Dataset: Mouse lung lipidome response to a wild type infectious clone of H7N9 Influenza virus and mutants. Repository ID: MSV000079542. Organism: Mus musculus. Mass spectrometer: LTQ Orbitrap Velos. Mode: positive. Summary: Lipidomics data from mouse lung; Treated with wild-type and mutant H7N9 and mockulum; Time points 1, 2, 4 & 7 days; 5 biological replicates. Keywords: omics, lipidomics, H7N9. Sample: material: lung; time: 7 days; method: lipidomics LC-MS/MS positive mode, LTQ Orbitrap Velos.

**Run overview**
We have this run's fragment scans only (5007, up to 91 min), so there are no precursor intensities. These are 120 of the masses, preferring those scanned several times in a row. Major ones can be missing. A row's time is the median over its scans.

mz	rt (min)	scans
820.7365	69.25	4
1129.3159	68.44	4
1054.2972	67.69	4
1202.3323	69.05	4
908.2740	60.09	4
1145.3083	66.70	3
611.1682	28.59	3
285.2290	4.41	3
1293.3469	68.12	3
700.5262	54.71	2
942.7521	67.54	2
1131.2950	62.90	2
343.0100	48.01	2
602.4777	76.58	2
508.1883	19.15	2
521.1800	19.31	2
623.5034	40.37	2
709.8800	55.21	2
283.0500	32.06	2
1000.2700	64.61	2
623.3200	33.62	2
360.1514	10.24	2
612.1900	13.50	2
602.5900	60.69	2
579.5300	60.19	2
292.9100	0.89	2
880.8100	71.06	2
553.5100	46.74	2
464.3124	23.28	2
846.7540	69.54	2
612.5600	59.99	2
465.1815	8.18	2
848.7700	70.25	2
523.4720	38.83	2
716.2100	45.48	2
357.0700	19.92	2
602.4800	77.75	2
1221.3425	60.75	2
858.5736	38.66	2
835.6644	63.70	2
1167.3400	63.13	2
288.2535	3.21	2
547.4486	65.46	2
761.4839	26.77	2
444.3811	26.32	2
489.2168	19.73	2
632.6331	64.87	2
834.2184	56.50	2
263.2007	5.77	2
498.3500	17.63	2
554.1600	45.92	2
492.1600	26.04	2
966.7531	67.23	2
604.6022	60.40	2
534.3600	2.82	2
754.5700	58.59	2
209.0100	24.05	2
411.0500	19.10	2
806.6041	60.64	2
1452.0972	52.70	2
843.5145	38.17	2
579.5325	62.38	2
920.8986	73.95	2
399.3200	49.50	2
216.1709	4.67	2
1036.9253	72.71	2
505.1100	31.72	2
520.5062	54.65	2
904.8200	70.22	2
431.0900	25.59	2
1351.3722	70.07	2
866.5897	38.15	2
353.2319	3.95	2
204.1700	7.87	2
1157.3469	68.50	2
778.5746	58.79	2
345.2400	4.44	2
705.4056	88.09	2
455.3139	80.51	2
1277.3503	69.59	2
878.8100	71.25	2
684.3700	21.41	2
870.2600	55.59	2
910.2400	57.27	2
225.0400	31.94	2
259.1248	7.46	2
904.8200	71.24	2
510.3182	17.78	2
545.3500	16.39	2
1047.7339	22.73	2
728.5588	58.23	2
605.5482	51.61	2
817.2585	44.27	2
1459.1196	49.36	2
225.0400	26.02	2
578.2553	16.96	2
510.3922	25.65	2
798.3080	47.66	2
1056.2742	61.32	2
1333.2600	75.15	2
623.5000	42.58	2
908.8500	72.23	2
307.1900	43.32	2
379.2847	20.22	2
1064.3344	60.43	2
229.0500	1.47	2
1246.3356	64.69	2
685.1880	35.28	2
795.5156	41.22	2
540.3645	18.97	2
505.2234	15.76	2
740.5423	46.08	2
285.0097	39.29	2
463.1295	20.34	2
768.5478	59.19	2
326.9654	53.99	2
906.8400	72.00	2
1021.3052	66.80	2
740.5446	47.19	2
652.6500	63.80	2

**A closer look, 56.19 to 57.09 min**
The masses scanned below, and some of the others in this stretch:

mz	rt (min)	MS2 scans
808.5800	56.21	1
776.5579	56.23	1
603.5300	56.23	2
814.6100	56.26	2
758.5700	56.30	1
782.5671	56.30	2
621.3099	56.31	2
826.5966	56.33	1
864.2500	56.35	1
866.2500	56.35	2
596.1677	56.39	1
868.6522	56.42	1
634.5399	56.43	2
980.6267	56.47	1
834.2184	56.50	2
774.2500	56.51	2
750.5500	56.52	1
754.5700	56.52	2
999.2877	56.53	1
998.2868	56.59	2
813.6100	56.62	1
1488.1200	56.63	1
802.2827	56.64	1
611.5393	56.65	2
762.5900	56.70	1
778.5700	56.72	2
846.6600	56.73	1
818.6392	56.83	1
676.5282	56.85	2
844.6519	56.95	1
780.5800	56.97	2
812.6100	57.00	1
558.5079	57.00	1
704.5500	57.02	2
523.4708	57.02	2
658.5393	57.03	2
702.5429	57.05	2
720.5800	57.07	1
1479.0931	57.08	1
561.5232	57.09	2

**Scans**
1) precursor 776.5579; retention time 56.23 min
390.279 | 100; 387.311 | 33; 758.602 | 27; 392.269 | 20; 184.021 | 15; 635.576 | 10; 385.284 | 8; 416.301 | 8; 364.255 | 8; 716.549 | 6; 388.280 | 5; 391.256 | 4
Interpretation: The ion is C45H79NO7P+. Class: Glycerophospholipids. A better scan would help confirm this.
Annotated peaks: 635.576 C44H75O2+

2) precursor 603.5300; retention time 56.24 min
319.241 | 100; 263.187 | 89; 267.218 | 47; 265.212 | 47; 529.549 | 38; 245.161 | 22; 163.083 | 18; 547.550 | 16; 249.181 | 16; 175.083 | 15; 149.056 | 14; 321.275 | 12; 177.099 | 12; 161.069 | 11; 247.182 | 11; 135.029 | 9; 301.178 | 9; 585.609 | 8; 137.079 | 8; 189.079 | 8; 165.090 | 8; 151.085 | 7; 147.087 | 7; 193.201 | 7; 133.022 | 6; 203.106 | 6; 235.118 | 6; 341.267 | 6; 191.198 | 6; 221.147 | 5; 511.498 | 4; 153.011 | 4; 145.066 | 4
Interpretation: Tentative formulas, best first: C34H71N2O6+ 0.22. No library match.

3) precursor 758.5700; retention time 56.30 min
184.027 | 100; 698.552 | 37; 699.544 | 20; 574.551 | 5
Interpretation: Tentative composition C40H82NNaO8P+. Another ion of the same compound would help confirm this.

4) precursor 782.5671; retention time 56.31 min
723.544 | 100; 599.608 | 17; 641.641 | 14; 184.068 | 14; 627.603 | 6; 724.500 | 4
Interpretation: Tentative composition C42H82NNaO8P+. A better scan would help confirm this. Some main peaks are unassigned, so the spectrum may be mixed.

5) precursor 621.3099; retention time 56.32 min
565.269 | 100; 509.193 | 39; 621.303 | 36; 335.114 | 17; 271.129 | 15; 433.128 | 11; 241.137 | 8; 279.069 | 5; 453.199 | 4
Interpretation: The ion is C33H51O7P2+. A better scan would help confirm this. Some main peaks are unassigned, so the spectrum may be mixed.

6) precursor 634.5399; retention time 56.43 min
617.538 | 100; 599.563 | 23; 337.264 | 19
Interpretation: Tentative composition C39H72NO5+.
Annotated peaks: 617.538 C39H71NO4+•

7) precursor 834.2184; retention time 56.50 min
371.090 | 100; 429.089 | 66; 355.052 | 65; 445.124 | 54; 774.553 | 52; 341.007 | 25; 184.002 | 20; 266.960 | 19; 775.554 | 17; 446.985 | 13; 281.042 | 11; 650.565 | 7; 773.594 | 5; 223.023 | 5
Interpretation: Reads as siloxane background ion. A better scan would help confirm this.

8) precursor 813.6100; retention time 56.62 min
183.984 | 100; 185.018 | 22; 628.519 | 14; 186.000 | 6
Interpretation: Tentative composition C45H86N2O8P+. Another ion of the same compound would help confirm this. Some main peaks are unassigned, so the spectrum may be mixed.

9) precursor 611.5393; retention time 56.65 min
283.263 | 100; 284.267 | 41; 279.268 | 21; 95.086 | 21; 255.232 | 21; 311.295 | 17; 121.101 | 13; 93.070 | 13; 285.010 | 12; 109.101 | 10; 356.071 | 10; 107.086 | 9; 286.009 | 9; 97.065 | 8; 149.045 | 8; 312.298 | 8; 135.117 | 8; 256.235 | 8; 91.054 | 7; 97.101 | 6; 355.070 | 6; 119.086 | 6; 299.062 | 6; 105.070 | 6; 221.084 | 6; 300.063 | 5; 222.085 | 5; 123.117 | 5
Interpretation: Small ions: 135.117 C10H15+, 121.101 C9H13+, 119.086 C9H11+, 109.101 C8H13+, 107.086 C8H11+, 105.070 C8H9+, 97.101 C7H13+, 97.065 C6H9O+, 95.086 C7H11+, 93.070 C7H9+, 91.054 C7H7+. No confident formula. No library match.

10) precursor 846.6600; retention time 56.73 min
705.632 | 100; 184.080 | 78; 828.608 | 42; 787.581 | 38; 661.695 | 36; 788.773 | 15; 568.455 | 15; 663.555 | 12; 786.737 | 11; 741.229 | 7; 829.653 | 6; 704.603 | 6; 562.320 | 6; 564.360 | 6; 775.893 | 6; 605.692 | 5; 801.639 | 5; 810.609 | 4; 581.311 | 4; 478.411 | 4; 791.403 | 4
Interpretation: Tentative composition C54H88NO6+.

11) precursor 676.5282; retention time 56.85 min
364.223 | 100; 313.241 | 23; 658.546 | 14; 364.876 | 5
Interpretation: The ion is C37H75NO7P+. A better scan would help confirm this.

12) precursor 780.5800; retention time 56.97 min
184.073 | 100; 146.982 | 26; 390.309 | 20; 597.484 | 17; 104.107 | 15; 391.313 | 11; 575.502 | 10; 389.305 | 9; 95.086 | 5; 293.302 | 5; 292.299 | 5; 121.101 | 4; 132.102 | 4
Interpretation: Small ions: 104.107 C5H14NO+, 95.086 C7H11+. No confident formula. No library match.

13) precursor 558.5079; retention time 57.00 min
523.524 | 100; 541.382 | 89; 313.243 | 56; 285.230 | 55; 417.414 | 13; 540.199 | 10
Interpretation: Tentative composition C33H68NO5+. A better scan would help confirm this. Some main peaks are unassigned, so the spectrum may be mixed.

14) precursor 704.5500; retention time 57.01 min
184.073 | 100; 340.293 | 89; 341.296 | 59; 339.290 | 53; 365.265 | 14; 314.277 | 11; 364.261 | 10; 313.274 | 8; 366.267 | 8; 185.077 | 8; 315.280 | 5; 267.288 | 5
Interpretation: Likely the lipid PE O-34:2 (C39H76NO7P, [M+H]+). What was isolated is the M+2 isotope of that ion.

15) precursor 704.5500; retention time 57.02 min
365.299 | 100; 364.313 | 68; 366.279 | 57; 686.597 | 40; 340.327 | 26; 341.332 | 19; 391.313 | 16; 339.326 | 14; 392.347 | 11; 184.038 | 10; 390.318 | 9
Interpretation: Tentative composition C39H77NO7P+. What was isolated is the M+2 isotope of that ion.

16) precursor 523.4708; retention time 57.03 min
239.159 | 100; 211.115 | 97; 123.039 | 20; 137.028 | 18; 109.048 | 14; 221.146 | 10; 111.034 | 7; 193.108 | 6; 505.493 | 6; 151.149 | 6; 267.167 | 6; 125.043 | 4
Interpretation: The ion is C33H63O4+. A better scan would help confirm this.

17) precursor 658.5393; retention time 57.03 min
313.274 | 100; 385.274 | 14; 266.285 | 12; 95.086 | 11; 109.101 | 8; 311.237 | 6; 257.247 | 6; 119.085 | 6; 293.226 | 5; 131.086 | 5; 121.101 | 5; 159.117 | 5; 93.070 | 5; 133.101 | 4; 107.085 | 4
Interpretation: Lipid: DG 16:0_22:6 (C41H68O5, [M+NH4]+).
Annotated peaks: 385.274 C25H37O3+; 313.274 C19H37O3+; 311.237 C22H31O+; 293.226 C22H29+; 266.285 C18H36N+; 257.247 C16H33O2+; 159.117 C12H15+; 133.101 C10H13+; 131.086 C10H11+; 121.101 C9H13+; 119.085 C9H11+; 109.101 C8H13+; 107.085 C8H11+; 95.086 C7H11+; 93.070 C7H9+

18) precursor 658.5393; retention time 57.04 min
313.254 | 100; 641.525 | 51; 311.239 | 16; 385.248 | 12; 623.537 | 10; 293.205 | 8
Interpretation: Tentative composition C41H72NO5+.
Annotated peaks: 313.254 C22H33O+

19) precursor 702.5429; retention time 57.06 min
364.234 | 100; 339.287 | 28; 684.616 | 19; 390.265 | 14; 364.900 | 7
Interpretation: Tentative composition C39H77NO7P+.

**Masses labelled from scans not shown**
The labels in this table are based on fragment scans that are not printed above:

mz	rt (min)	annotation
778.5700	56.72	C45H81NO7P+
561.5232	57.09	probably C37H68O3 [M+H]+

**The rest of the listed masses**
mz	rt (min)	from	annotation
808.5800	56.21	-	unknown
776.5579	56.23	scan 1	probably C45H79NO7P+
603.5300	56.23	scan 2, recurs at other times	unknown (perhaps background, or a peak's tail)
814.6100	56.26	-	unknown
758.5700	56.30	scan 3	tentatively C40H82NNaO8P+
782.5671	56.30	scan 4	tentatively C42H82NNaO8P+ (the spectrum may be mixed)
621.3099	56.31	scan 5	probably C33H51O7P2+ (the spectrum may be mixed)
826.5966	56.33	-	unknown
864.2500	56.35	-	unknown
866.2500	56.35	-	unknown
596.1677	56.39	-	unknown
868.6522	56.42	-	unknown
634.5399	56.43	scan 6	tentatively C39H72NO5+
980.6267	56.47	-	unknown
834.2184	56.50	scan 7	probably a siloxane background ion
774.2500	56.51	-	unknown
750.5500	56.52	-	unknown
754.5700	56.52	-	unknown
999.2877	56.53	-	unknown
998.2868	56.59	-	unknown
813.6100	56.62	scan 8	tentatively C45H86N2O8P+ (the spectrum may be mixed)
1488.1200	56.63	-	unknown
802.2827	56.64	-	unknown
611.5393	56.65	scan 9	unknown
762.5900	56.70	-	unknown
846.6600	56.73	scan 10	tentatively C54H88NO6+
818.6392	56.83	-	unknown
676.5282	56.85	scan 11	probably C37H75NO7P+
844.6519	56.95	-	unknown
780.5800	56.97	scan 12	unknown
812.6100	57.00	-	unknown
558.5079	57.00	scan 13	tentatively C33H68NO5+ (the spectrum may be mixed)
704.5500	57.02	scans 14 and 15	perhaps an isotope peak of C39H77NO7P+
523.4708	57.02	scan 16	probably C33H63O4+
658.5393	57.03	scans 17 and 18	DG 16:0_22:6, C41H68O5 [M+NH4]+
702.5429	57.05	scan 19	tentatively C39H77NO7P+
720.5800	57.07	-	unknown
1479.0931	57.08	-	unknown